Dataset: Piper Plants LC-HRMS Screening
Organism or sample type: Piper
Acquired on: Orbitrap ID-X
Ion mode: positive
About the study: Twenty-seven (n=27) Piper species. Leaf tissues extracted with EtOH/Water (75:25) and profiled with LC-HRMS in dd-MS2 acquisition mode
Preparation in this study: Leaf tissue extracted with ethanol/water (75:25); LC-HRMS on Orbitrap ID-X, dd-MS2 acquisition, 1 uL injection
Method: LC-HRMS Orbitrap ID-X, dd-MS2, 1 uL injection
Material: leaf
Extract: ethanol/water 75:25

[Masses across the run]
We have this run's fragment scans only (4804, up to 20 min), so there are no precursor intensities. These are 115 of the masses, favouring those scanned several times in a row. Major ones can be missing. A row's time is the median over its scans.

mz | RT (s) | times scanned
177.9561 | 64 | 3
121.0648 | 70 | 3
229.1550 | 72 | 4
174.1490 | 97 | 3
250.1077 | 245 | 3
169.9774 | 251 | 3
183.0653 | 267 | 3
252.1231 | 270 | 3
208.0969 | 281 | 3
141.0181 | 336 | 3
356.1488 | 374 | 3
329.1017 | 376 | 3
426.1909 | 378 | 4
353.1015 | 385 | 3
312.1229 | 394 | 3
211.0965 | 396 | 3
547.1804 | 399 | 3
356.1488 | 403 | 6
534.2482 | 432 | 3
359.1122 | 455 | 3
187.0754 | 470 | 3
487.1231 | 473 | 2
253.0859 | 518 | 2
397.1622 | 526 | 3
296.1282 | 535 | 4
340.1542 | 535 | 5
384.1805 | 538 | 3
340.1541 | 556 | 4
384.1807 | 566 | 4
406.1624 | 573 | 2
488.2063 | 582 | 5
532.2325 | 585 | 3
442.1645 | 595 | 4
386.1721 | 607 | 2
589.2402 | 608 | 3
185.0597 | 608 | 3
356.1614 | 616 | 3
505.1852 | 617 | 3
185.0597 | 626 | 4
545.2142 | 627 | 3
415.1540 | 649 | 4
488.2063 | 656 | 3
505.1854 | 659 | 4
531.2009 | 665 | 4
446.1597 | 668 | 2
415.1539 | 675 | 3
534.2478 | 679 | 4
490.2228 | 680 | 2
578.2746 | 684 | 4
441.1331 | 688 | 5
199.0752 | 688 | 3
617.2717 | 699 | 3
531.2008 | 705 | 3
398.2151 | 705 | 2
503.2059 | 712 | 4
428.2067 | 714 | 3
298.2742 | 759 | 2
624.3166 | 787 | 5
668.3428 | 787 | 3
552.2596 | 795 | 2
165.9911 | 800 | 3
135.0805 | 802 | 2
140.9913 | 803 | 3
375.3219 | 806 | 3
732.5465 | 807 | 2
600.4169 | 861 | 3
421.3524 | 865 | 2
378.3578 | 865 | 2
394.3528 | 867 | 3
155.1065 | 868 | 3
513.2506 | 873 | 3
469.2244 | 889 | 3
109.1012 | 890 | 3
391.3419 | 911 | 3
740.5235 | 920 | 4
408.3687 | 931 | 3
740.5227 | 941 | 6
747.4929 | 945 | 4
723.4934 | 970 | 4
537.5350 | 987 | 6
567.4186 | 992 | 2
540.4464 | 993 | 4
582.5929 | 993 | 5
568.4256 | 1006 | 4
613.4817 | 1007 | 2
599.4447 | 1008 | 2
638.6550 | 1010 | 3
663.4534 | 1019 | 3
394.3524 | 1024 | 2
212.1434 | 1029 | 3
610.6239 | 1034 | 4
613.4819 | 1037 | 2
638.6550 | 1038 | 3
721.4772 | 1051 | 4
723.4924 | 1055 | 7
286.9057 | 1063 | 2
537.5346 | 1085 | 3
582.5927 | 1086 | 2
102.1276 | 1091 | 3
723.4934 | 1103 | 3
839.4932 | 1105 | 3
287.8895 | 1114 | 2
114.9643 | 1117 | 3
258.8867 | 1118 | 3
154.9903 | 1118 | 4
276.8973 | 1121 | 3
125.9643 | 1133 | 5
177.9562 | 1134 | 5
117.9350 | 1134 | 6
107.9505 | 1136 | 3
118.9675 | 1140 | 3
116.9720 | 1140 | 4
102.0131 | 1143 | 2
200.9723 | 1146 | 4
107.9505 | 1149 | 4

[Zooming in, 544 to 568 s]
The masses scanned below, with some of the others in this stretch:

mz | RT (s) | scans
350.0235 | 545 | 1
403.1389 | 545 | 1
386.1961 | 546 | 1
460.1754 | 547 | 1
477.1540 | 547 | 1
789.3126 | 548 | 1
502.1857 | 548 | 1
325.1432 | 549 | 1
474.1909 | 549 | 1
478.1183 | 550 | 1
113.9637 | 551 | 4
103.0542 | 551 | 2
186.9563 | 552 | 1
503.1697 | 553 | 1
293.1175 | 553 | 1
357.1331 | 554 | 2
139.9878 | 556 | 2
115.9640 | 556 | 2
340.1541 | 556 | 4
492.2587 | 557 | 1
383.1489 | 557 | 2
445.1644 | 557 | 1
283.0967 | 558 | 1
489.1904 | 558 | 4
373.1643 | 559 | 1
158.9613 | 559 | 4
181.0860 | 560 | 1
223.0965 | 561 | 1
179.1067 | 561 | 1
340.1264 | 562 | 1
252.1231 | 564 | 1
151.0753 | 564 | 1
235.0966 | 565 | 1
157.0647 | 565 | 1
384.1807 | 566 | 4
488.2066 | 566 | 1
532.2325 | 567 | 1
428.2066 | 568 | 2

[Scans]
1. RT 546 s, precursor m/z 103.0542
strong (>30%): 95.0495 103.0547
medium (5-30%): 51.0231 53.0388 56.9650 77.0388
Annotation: The ion is C8H7+. Some main peaks are unassigned, so the spectrum may be mixed.

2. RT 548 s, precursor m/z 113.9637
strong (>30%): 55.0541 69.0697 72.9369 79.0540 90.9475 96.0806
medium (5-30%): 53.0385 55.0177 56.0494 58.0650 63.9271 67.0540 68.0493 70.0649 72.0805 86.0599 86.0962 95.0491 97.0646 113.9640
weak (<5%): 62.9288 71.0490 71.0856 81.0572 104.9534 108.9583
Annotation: No annotation.

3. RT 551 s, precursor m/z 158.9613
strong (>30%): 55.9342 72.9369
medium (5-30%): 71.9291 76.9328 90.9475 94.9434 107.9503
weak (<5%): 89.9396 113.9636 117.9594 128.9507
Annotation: Likely inorganic or metal-containing ion. (p = 0.80)

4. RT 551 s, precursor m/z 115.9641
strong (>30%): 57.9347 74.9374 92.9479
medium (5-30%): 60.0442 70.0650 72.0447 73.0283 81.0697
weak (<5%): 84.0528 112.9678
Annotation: Reads as nickel adduct ion (NiC2H4NO+). (p = 0.86)

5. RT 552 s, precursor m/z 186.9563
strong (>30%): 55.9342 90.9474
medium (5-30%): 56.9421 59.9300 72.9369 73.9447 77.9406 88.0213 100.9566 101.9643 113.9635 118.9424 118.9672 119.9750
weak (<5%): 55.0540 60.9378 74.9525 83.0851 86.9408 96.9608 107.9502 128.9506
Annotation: Likely inorganic or metal-containing ion. (p = 0.80)

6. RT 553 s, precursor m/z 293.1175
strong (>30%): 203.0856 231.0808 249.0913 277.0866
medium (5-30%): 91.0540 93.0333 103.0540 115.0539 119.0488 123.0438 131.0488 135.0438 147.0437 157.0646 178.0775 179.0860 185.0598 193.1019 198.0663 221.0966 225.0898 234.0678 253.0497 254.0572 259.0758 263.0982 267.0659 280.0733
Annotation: The ion is C19H17O3+. (p = 0.91).
Peak assignments:
  249.0913: C17H13O2+
  234.0678: C16H10O2+•
  231.0808: C17H11O+
  225.0898: C15H13O2+
  203.0856: C16H11+
  185.0598: C12H9O2+
  179.0860: C14H11+
  157.0646: C11H9O+
  147.0437: C9H7O2+
  135.0438: C8H7O2+
  131.0488: C9H7O+
  123.0438: C7H7O2+
  119.0488: C8H7O+
  115.0539: C9H7+
  103.0540: C8H7+
  93.0333: C6H5O+
  91.0540: C7H7+

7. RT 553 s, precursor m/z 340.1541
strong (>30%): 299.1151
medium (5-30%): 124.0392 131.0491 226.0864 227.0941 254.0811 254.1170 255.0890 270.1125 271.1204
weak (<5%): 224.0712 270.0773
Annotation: The ion is C20H22NO4+. (p = 0.93).
Peak assignments:
  299.1151: C17H17NO4+•
  270.1125: C16H16NO3+
  255.0890: C15H13NO3+•
  254.1170: C16H16NO2+
  254.0811: C15H12NO3+
  226.0864: C14H12NO2+
  131.0491: C9H7O+
  124.0392: C6H6NO2+

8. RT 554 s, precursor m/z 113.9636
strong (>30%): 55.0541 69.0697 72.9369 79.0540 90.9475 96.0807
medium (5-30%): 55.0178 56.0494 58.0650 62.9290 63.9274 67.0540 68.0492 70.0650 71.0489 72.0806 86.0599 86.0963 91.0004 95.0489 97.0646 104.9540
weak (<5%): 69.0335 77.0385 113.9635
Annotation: No annotation.

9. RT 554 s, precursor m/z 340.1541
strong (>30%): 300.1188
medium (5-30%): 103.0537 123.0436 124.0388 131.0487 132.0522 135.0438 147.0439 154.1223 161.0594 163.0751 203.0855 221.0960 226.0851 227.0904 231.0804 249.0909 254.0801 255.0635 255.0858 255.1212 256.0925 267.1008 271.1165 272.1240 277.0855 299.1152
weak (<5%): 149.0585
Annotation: Best ion formula, uncertain: C20H22NO4+. This scan alone may not settle the call. Some main peaks are unassigned, so the spectrum may be mixed.

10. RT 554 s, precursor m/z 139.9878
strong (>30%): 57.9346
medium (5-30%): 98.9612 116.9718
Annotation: Likely inorganic or metal-containing ion. (p = 0.80)

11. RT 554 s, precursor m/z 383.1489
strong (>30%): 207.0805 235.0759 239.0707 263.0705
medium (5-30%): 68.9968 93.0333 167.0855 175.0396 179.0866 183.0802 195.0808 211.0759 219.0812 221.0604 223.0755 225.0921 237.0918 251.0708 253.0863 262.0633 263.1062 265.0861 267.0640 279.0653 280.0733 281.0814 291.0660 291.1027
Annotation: Ion C22H23O6+, likely [M+H]+ of C22H22O6; structure open. (p = 0.89).
Peak assignments:
  280.0733: C17H12O4+•
  279.0653: C17H11O4+
  267.0640: C16H11O4+
  265.0861: C17H13O3+
  263.1062: C18H15O2+
  263.0705: C17H11O3+
  253.0863: C16H13O3+
  239.0707: C15H11O3+
  223.0755: C15H11O2+
  207.0805: C15H11O+
  195.0808: C14H11O+
  183.0802: C13H11O+
  167.0855: C13H11+
  93.0333: C6H5O+
  68.9968: C3HO2+

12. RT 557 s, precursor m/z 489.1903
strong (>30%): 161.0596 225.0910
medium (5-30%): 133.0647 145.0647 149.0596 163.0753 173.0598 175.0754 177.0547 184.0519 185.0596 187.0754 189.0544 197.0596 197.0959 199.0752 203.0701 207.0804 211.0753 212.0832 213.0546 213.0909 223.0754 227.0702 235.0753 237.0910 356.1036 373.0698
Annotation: Ranked ion formulas (unconfirmed): C29H29O7+ 0.83. If C29H29O7+: assigned product ions: 373.0698 C22H13O6+, 237.0910 C16H13O2+, 235.0753 C16H11O2+, 227.0702 C14H11O3+, 225.0910 C15H13O2+, 223.0754 C15H11O2+, 213.0909 C14H13O2+, 213.0546 C13H9O3+, 211.0753 C14H11O2+, 207.0804 C15H11O+, 203.0701 C12H11O3+, 199.0752 C13H11O2+, 197.0959 C14H13O+, 197.0596 C13H9O2+, 189.0544 C11H9O3+, 187.0754 C12H11O2+, 185.0596 C12H9O2+, 177.0547 C10H9O3+, 175.0754 C11H11O2+, 173.0598 C11H9O2+, 163.0753 C10H11O2+, 161.0596 C10H9O2+, 149.0596 C9H9O2+, 145.0647 C10H9O+, 133.0647 C9H9O+.

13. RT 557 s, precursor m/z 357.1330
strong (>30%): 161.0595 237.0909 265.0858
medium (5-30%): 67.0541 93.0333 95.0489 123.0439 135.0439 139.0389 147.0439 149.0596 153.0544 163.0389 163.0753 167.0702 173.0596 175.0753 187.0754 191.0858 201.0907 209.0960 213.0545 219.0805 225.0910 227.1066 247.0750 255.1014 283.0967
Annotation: The ion is C20H21O6+. (p = 0.96).
Peak assignments:
  283.0967: C17H15O4+
  265.0858: C17H13O3+
  255.1014: C16H15O3+
  247.0750: C17H11O2+
  237.0909: C16H13O2+
  227.1066: C15H15O2+
  225.0910: C15H13O2+
  219.0805: C16H11O+
  213.0545: C13H9O3+
  209.0960: C15H13O+
  201.0907: C13H13O2+
  191.0858: C15H11+
  187.0754: C12H11O2+
  175.0753: C11H11O2+
  173.0596: C11H9O2+
  167.0702: C9H11O3+
  163.0753: C10H11O2+
  163.0389: C9H7O3+
  161.0595: C10H9O2+
  153.0544: C8H9O3+
  149.0596: C9H9O2+
  147.0439: C9H7O2+
  139.0389: C7H7O3+
  135.0439: C8H7O2+
  123.0439: C7H7O2+
  95.0489: C6H7O+
  93.0333: C6H5O+
  67.0541: C5H7+

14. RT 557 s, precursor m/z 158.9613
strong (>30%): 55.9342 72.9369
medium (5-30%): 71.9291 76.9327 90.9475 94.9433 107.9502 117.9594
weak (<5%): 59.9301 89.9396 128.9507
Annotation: Likely inorganic or metal-containing ion. (p = 0.80)

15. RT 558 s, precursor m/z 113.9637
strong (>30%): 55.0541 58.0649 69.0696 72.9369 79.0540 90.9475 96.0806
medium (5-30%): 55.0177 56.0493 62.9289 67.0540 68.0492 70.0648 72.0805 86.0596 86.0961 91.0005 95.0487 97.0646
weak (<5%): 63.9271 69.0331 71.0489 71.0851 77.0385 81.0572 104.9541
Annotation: Not annotated.

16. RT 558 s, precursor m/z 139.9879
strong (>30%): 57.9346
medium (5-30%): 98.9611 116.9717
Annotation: Likely inorganic or metal-containing ion. (p = 0.80)

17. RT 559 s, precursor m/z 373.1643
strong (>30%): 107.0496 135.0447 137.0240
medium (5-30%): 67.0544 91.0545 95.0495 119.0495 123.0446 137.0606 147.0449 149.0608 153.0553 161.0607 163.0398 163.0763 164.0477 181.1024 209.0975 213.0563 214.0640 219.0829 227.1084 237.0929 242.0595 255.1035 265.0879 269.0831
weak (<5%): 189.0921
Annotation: The ion is C21H25O6+. This scan alone may not settle the call.

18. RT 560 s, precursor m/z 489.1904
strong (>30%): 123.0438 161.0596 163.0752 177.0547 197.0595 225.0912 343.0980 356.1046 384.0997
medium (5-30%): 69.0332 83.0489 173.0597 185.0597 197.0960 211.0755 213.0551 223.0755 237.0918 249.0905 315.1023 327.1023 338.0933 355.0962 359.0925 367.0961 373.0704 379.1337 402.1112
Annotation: Best ion formula, uncertain: C29H29O7+. (p = 0.60).
Peak assignments:
  373.0704: C22H13O6+
  356.1046: C23H16O4+•
  355.0962: C23H15O4+
  338.0933: C23H14O3+•
  249.0905: C17H13O2+
  225.0912: C15H13O2+
  223.0755: C15H11O2+
  213.0551: C13H9O3+
  211.0755: C14H11O2+
  197.0960: C14H13O+
  197.0595: C13H9O2+
  185.0597: C12H9O2+
  177.0547: C10H9O3+
  173.0597: C11H9O2+
  163.0752: C10H11O2+
  161.0596: C10H9O2+
  123.0438: C7H7O2+
  83.0489: C5H7O+
  69.0332: C4H5O+

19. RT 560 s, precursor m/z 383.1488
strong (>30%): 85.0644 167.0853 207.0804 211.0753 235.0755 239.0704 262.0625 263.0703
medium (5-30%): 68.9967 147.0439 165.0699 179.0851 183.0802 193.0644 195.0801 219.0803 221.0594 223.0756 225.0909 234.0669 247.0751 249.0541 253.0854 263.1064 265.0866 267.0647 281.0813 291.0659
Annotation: The ion is C22H23O6+. (p = 0.95).
Peak assignments:
  267.0647: C16H11O4+
  263.1064: C18H15O2+
  263.0703: C17H11O3+
  262.0625: C17H10O3+•
  253.0854: C16H13O3+
  249.0541: C16H9O3+
  247.0751: C17H11O2+
  239.0704: C15H11O3+
  235.0755: C16H11O2+
  225.0909: C15H13O2+
  223.0756: C15H11O2+
  221.0594: C15H9O2+
  219.0803: C16H11O+
  211.0753: C14H11O2+
  207.0804: C15H11O+
  195.0801: C14H11O+
  193.0644: C14H9O+
  183.0802: C13H11O+
  179.0851: C14H11+
  167.0853: C13H11+
  165.0699: C13H9+
  147.0439: C9H7O2+
  85.0644: C5H9O+
  68.9967: C3HO2+

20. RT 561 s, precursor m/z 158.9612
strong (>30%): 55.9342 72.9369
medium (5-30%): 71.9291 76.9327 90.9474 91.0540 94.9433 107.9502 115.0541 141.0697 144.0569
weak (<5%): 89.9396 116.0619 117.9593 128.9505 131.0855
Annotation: Likely inorganic or metal-containing ion. (p = 0.80)

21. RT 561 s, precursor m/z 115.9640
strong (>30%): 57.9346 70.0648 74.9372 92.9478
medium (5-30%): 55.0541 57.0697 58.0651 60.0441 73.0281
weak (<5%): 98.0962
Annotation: Reads as nickel adduct ion (NiC2H4NO+). (p = 0.86)

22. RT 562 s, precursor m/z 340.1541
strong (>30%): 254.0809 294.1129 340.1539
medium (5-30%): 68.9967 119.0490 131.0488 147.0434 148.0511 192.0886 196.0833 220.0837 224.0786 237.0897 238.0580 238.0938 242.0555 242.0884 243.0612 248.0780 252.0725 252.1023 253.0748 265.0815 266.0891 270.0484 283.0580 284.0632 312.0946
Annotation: Ion C20H22NO4+, likely [M+H]+ of C20H21NO4; structure open.

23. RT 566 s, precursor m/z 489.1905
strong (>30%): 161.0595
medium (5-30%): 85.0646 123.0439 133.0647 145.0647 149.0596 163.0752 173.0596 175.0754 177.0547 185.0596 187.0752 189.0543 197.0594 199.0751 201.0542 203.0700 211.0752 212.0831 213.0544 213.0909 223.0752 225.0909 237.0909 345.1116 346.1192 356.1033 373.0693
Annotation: Ranked ion formulas (unconfirmed): C29H29O7+ 0.87; C21H33N2O9S+ 0.09. If C29H29O7+: fragments: 373.0693 C22H13O6+, 345.1116 C22H17O4+, 237.0909 C16H13O2+, 225.0909 C15H13O2+, 223.0752 C15H11O2+, 213.0909 C14H13O2+, 213.0544 C13H9O3+, 211.0752 C14H11O2+, 203.0700 C12H11O3+, 201.0542 C12H9O3+, 199.0751 C13H11O2+, 197.0594 C13H9O2+, 189.0543 C11H9O3+, 187.0752 C12H11O2+, 185.0596 C12H9O2+, 177.0547 C10H9O3+, 175.0754 C11H11O2+, 173.0596 C11H9O2+, 163.0752 C10H11O2+, 161.0595 C10H9O2+, 149.0596 C9H9O2+, 145.0647 C10H9O+, 133.0647 C9H9O+, 123.0439 C7H7O2+, 85.0646 C5H9O+.

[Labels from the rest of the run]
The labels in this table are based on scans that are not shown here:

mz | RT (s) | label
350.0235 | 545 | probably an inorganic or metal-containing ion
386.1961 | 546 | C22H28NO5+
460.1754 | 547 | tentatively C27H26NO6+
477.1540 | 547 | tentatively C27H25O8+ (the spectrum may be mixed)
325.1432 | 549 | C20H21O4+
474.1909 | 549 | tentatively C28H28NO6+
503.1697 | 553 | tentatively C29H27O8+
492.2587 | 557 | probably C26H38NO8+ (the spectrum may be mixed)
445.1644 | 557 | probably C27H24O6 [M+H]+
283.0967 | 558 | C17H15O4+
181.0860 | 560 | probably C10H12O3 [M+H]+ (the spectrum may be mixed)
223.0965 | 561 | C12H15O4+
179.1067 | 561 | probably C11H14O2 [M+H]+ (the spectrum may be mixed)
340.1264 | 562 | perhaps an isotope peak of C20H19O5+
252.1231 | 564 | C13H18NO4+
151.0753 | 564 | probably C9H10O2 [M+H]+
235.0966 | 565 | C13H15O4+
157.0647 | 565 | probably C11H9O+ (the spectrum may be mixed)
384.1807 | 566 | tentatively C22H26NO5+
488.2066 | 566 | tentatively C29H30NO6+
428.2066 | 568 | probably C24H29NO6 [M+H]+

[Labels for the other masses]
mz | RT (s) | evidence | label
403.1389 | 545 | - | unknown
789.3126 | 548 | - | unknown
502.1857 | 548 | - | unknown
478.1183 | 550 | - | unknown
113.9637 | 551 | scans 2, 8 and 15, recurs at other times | unknown (perhaps background, or a peak's tail)
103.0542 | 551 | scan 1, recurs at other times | probably C8H7+ (the spectrum may be mixed) (perhaps background, or a peak's tail)
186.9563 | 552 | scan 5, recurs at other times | probably an inorganic or metal-containing ion (perhaps background, or a peak's tail)
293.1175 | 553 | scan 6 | C19H17O3+
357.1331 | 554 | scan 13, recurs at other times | C20H21O6+ (perhaps background, or a peak's tail)
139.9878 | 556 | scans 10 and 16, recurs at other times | probably an inorganic or metal-containing ion (perhaps background, or a peak's tail)
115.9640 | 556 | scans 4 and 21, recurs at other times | probably a nickel adduct ion (perhaps background, or a peak's tail)
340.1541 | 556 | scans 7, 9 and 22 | probably C20H21NO4 [M+H]+
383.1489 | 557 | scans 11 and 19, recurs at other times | probably C22H22O6 [M+H]+ (perhaps background, or a peak's tail)
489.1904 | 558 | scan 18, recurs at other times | tentatively C29H29O7+ (perhaps background, or a peak's tail)
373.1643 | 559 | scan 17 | probably C21H25O6+
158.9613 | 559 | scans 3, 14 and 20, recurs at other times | probably an inorganic or metal-containing ion (perhaps background, or a peak's tail)
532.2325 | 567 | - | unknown